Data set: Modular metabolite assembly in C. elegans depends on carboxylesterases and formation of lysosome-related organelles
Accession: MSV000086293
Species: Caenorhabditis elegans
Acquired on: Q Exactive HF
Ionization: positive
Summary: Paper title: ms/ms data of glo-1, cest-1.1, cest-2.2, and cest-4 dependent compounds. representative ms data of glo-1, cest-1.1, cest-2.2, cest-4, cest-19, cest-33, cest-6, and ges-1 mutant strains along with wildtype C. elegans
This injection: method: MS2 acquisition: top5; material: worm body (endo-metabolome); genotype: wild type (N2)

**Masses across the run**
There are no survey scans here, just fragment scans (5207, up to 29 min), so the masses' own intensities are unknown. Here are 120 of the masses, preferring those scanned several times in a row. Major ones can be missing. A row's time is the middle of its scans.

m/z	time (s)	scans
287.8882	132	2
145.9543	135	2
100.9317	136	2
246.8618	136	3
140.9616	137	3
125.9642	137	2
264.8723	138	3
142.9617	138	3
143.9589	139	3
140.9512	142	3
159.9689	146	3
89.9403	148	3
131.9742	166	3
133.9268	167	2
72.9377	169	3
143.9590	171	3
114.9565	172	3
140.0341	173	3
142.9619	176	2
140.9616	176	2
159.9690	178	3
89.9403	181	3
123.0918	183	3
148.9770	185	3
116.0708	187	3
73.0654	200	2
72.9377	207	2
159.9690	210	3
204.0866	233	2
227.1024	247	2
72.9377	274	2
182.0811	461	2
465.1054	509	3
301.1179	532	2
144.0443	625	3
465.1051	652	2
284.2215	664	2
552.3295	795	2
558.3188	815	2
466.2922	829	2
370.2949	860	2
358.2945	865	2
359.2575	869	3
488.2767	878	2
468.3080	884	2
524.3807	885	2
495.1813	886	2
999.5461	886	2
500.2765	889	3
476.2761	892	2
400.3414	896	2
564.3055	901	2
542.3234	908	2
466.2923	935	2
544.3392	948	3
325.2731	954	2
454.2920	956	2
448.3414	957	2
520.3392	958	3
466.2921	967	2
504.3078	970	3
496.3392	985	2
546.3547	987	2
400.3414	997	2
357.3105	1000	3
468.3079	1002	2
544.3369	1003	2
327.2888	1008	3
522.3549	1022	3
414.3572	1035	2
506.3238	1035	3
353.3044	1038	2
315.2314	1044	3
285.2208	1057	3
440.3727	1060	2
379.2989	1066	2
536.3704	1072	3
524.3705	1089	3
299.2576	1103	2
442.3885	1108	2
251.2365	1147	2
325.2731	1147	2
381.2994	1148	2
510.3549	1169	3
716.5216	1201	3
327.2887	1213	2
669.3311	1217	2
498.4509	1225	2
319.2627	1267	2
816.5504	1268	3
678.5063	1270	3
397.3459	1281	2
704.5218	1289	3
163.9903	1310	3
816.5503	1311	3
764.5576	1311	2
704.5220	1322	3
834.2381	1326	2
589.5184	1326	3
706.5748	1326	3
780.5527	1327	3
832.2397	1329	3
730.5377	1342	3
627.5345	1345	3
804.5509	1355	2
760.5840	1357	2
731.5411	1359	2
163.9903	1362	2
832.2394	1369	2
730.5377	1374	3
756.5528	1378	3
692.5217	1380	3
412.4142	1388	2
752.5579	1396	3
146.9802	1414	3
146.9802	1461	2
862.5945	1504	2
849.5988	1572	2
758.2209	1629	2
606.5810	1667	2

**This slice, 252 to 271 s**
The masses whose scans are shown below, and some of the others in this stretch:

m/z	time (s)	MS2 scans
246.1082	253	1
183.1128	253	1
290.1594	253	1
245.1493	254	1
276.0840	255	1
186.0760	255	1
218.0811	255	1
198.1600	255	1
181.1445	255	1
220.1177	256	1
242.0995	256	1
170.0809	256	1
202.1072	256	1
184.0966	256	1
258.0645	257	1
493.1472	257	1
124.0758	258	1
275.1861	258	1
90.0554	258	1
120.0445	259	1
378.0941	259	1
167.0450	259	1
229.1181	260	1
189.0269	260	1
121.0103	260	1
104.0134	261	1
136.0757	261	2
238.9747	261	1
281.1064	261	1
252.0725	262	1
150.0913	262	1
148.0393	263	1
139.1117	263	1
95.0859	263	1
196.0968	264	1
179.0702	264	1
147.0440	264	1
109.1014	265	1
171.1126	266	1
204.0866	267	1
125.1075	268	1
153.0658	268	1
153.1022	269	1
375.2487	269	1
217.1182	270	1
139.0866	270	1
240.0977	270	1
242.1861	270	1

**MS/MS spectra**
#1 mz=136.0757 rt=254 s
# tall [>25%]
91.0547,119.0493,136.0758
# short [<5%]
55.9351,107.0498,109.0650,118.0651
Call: Composition C8H10NO+; not identified further. May be an in-source fragment. (p = 1.00).
Fragment ions:
91.0547: C7H7+ (loss of CH3NO)
118.0651: C8H8N+ (loss of H2O)
119.0493: C8H7O+ (loss of NH3)
136.0758: precursor

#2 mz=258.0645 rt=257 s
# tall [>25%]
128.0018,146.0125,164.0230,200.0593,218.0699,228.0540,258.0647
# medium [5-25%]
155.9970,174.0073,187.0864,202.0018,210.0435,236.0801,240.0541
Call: Probably not a sample metabolite as such: calcium adduct ion, CaC9H16NO5+. (p = 0.90)

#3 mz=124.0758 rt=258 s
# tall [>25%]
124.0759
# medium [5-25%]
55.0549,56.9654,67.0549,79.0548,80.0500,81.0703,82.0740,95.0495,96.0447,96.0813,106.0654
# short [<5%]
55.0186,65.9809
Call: Composition C7H10NO+; not identified further. (p = 0.99).
Fragment ions:
55.0186: C3H3O+ (loss of C4H7N)
55.0549: C4H7+ (loss of C3H3NO)
67.0549: C5H7+ (loss of C2H3NO)
79.0548: C6H7+ (loss of CH3NO)
80.0500: C5H6N+ (loss of C2H4O)
81.0703: C6H9+ (loss of HNCO)
95.0495: C6H7O+ (loss of CH3N)
96.0447: C5H6NO+ (loss of C2H4)
96.0813: C6H10N+ (loss of CO)
106.0654: C7H8N+ (loss of H2O)
124.0759: precursor

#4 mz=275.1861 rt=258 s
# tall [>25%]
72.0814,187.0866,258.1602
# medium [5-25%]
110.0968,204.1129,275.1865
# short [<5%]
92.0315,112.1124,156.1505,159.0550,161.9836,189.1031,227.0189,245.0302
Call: Ion C15H23N4O+, likely [M+H]+ of C15H22N4O; structure open. (p = 0.86).
Fragment ions:
72.0814: C4H10N+
110.0968: C7H12N+
156.1505: C8H18N3+
187.0866: C11H11N2O+ (loss of C4H12N2)
204.1129: C11H14N3O+ (loss of C4H9N)
258.1602: C15H20N3O+ (loss of NH3)
275.1865: precursor

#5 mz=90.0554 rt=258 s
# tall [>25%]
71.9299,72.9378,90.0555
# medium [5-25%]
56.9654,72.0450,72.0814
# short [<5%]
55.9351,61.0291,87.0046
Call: Neutral losses: H2O to 72.0450. By mass alone: 72.0450 C3H6NO+. No formula scored well. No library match.

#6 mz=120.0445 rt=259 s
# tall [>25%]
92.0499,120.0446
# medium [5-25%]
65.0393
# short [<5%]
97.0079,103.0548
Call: [M+H-H2O]+ of C7H7NO2; probably 2-Aminobenzoic acid, Nc1ccccc1C(=O)O or a near isomer. (p = 0.74).
Structure candidates for C7H7NO2 [M+H-H2O]+, most likely first:
2-Aminobenzoic acid, Nc1ccccc1C(=O)O 46%
none of these 54%
Fragment ions:
65.0393: C5H5+ (loss of C2HNO)
92.0499: C6H6N+ (loss of CO)
120.0446: precursor

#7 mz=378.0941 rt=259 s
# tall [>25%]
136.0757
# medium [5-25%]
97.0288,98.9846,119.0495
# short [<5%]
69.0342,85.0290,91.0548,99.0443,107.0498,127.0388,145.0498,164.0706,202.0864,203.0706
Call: Tentative composition C14H21NO9P+. (p = 0.61).
Fragment ions:
97.0288: C5H5O2+
98.9846: H4O4P+
119.0495: C8H7O+
136.0757: C8H10NO+
202.0864: C12H12NO2+

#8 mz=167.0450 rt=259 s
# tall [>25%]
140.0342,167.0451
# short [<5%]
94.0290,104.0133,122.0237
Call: Tentatively 6-carbamoylpyridine-2-carboxylic acid, NC(=O)c1cccc(C(=O)O)n1 (C7H6N2O3, [M+H]+). (p = 0.55).
Structure candidates for C7H6N2O3 [M+H]+, most likely first:
6-carbamoylpyridine-2-carboxylic acid, NC(=O)c1cccc(C(=O)O)n1 55%
none of these 45%
Fragment ions:
122.0237: C6H4NO2+ (loss of CH3NO)
140.0342: C6H6NO3+ (loss of HCN)
167.0451: precursor

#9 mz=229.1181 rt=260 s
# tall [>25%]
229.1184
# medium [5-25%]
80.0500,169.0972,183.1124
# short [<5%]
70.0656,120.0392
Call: Ion C10H17N2O4+, likely [M+H]+ of C10H16N2O4; structure open. (p = 0.88).
Fragment ions:
70.0656: C4H8N+
80.0500: C5H6N+
169.0972: C8H13N2O2+ (loss of C2H4O2)
229.1184: precursor

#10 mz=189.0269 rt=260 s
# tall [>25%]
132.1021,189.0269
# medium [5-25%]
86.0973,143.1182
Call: Comes out with scan 8, and together they fit one molecule, C7H6N2O3, as [M+H]+ there and [M+Na]+ here. That would make the ion C7H6N2NaO3+.

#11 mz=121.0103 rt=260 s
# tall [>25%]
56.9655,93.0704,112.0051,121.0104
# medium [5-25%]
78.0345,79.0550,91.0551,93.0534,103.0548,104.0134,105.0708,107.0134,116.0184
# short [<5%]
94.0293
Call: No formula scored well. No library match.

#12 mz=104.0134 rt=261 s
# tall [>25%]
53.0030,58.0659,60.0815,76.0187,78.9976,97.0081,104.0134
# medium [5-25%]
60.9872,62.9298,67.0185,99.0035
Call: Neutral losses: CO to 76.0187. No formula scored well. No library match.

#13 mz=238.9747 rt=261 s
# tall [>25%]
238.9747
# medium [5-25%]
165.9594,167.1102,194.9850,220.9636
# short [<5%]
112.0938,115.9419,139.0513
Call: Reads as inorganic or metal-containing ion. (p = 0.65)

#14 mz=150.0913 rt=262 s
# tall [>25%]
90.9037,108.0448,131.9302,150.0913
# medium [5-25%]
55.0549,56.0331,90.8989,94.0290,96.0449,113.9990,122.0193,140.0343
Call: Tentative composition C9H12NO+.

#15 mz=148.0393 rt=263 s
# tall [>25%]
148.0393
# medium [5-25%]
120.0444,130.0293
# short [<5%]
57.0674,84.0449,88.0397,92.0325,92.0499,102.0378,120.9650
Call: Composition C8H6NO2+; not identified further. (p = 1.00).
Fragment ions:
92.0499: C6H6N+ (loss of C2O2)
120.0444: C7H6NO+ (loss of CO)
148.0393: precursor

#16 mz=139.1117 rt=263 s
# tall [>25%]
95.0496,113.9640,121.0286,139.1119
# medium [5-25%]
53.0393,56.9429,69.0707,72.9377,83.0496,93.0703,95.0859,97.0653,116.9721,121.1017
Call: Composition C9H15O+; not identified further. (p = 0.99).
Structure candidates for C9H14O [M+H]+, most likely first:
CC(C)C1C=CC(=O)CC1 32%
Isophorone, CC1=CC(=O)CC(C)(C)C1 9%
CC1(C)C2CCC(=O)C1C2 7%
none of these 52%
Fragment ions:
53.0393: C4H5+ (loss of C5H10O)
69.0707: C5H9+ (loss of C4H6O)
83.0496: C5H7O+ (loss of C4H8)
93.0703: C7H9+ (loss of C2H6O)
95.0496: C6H7O+ (loss of C3H8)
95.0859: C7H11+ (loss of C2H4O)
97.0653: C6H9O+ (loss of C3H6)
121.1017: C9H13+ (loss of H2O)
139.1119: precursor

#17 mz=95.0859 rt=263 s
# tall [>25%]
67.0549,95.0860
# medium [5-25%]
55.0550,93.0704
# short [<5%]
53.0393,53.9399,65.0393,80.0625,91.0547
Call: Composition C7H11+; not identified further. (p = 1.00).
Structure candidates for C7H12O [M+H-H2O]+, most likely first:
2E,4Z-Heptadien-1-ol, CCC=CC=CCO 13%
none of these 87%
Fragment ions:
53.0393: C4H5+ (loss of C3H6)
55.0550: C4H7+ (loss of C3H4)
65.0393: C5H5+ (loss of C2H6)
67.0549: C5H7+ (loss of C2H4)
95.0860: precursor

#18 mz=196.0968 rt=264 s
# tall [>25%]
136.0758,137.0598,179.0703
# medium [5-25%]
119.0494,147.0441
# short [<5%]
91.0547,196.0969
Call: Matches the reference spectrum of Tyrosine methyl ester. Formula C10H13NO3, ion [M+H]+, structure COC(=O)C(N)Cc1ccc(O)cc1.
Fragment ions:
91.0547: C7H7+ benzyl/tropylium
119.0494: C8H7O+ (loss of C2H7NO2)
136.0758: C8H10NO+ tyrosine immonium
137.0598: C8H9O2+ (loss of C2H5NO)
147.0441: C9H7O2+
179.0703: C10H11O3+ (loss of NH3)
196.0969: precursor

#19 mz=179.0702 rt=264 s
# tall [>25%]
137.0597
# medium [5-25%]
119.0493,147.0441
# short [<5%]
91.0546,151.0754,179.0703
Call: Appears at about the same time as scan 18, and together they fit one molecule, C10H13NO3, as [M+H]+ there and [M+H-NH3]+ here. That would make the ion C10H11O3+.
Fragment ions:
119.0493: C8H7O+ (loss of C2H4O2)
137.0597: C8H9O2+ (loss of C2H2O)
147.0441: C9H7O2+ (loss of CH4O)
179.0703: precursor

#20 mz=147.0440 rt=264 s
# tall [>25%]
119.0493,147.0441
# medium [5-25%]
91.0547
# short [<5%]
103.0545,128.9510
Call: Composition C9H7O2+; not identified further. (p = 1.00).
Fragment ions:
91.0547: C7H7+ (loss of C2O2)
103.0545: C8H7+ (loss of CO2)
119.0493: C8H7O+ (loss of CO)
147.0441: precursor

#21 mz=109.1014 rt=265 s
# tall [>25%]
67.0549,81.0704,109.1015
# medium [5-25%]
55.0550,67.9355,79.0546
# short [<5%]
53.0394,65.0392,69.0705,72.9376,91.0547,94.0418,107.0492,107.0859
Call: Composition C8H13+; not identified further. (p = 1.00).
Fragment ions:
55.0550: C4H7+ (loss of C4H6)
67.0549: C5H7+ (loss of C3H6)
69.0705: C5H9+ (loss of C3H4)
79.0546: C6H7+ (loss of C2H6)
81.0704: C6H9+ (loss of C2H4)
109.1015: precursor

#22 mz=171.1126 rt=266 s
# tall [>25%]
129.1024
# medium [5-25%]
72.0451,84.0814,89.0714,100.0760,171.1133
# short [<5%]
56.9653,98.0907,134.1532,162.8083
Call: Ion C8H15N2O2+, likely [M+H]+ of C8H14N2O2; structure open. (p = 0.77).
Fragment ions:
72.0451: C3H6NO+ (loss of C5H9NO)
84.0814: C5H10N+ (loss of C3H5NO2)
89.0714: C3H9N2O+ (loss of C5H6O)
100.0760: C5H10NO+ (loss of C3H5NO)
129.1024: C6H13N2O+ (loss of C2H2O)
171.1133: precursor

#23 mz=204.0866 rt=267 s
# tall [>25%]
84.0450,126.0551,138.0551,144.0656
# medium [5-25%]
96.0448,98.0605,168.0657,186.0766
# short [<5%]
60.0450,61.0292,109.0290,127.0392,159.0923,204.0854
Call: N-acetylglucosamine, C8H15NO6, [M+H-H2O]+, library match (level 2). SMILES C1(O)OC(CO)C(O)C(O)C1NC(C)=O.
Fragment ions:
60.0450: C2H6NO+
61.0292: C2H5O2+
84.0450: C4H6NO+
96.0448: C5H6NO+
98.0605: C5H8NO+
109.0290: C6H5O2+
126.0551: C6H8NO2+ (loss of C2H6O3)
127.0392: C6H7O3+ (loss of C2H7NO2)
138.0551: C7H8NO2+
144.0656: C6H10NO3+ (loss of C2H4O2)
168.0657: C8H10NO3+ (loss of 2 H2O)
186.0766: C8H12NO4+ (loss of H2O)
204.0854: precursor

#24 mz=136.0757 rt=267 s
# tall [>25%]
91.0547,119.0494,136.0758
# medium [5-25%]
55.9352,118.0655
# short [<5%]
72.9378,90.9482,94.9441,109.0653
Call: Composition C8H10NO+; not identified further. May be an in-source fragment. (p = 1.00).
Fragment ions:
91.0547: C7H7+ (loss of CH3NO)
118.0655: C8H8N+ (loss of H2O)
119.0494: C8H7O+ (loss of NH3)
136.0758: precursor

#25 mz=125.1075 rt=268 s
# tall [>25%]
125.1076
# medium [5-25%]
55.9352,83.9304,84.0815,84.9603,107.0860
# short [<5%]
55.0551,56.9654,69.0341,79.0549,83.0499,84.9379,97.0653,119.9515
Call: Tentative composition C7H13N2+. May be an in-source fragment.

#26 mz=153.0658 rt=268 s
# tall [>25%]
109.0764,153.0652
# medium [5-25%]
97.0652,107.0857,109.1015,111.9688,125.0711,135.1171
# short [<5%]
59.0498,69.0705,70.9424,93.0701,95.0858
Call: Ion C7H9N2O2+, likely [M+H]+ of C7H8N2O2; structure open. (p = 0.94).
Fragment ions:
97.0652: C6H9O+ (loss of CN2O)
109.0764: C6H9N2+ (loss of CO2)
125.0711: C6H9N2O+ (loss of CO)
153.0652: precursor

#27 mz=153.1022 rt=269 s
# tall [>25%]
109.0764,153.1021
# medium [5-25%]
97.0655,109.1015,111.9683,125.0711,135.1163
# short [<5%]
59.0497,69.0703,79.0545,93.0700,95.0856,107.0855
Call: Ion C8H13N2O+, likely [M+H]+ of C8H12N2O; structure open. (p = 0.84).
Fragment ions:
95.0856: C7H11+ (loss of CH2N2O)
97.0655: C6H9O+ (loss of C2H4N2)
109.0764: C6H9N2+ (loss of C2H4O)
125.0711: C6H9N2O+ (loss of C2H4)
153.1021: precursor

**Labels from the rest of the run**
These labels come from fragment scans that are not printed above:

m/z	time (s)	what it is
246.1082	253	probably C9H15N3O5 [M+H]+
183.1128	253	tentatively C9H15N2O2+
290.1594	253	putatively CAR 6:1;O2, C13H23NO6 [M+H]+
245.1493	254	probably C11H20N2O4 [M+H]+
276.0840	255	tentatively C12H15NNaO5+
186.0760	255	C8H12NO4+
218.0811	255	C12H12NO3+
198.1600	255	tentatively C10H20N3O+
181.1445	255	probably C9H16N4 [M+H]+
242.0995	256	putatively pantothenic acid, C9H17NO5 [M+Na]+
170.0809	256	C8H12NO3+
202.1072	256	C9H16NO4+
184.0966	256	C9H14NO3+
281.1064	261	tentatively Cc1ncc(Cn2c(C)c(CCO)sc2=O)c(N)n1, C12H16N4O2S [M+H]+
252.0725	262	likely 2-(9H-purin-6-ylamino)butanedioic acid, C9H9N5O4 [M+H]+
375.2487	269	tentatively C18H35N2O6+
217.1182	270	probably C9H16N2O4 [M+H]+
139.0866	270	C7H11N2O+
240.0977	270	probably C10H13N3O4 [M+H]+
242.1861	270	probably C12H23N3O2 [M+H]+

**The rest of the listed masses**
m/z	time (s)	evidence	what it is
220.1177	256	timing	probably [M+H]+ of the molecule that gives 242.0995 (putatively pantothenic acid)
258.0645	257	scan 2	probably a calcium adduct ion
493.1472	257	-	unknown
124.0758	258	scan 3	C7H10NO+
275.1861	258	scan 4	probably C15H22N4O [M+H]+
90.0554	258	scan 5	unknown
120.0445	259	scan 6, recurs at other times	likely 2-Aminobenzoic acid or an isomer, C7H7NO2 [M+H-H2O]+ (perhaps background, or a peak's tail)
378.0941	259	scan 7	tentatively C14H21NO9P+
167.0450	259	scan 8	tentatively 6-carbamoylpyridine-2-carboxylic acid, C7H6N2O3 [M+H]+
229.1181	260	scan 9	probably C10H16N2O4 [M+H]+
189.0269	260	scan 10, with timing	probably [M+Na]+ of the molecule that gives 167.0450 (tentatively 6-carbamoylpyridine-2-carboxylic acid)
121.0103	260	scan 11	unknown
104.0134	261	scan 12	unknown
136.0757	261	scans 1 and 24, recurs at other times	C8H10NO+ (perhaps background, or a peak's tail)
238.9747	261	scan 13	probably an inorganic or metal-containing ion
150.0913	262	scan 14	tentatively C9H12NO+
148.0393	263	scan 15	C8H6NO2+
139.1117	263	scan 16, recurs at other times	C9H15O+ (perhaps background, or a peak's tail)
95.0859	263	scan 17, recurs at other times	C7H11+ (perhaps background, or a peak's tail)
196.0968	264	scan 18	putatively Tyrosine methyl ester, C10H13NO3 [M+H]+
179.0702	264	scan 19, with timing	probably [M+H-NH3]+ of the molecule that gives 196.0968 (putatively Tyrosine methyl ester)
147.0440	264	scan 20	C9H7O2+
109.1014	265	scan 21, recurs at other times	C8H13+ (perhaps background, or a peak's tail)
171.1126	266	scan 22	probably C8H14N2O2 [M+H]+
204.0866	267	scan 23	putatively N-acetylglucosamine, C8H15NO6 [M+H-H2O]+
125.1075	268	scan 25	tentatively C7H13N2+
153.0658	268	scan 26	probably C7H8N2O2 [M+H]+
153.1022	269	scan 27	probably C8H12N2O [M+H]+

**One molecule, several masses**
- At 256 s, 2 masses probably come from one molecule, putatively pantothenic acid (C9H17NO5): 242.0995 [M+Na]+ and 220.1177 [M+H]+.
- At 259 s, 2 masses probably come from one molecule, tentatively 6-carbamoylpyridine-2-carboxylic acid (C7H6N2O3): 167.0450 [M+H]+ and 189.0269 [M+Na]+.
- At 264 s, 2 masses probably come from one molecule, putatively Tyrosine methyl ester (C10H13NO3): 196.0968 [M+H]+ and 179.0702 [M+H-NH3]+.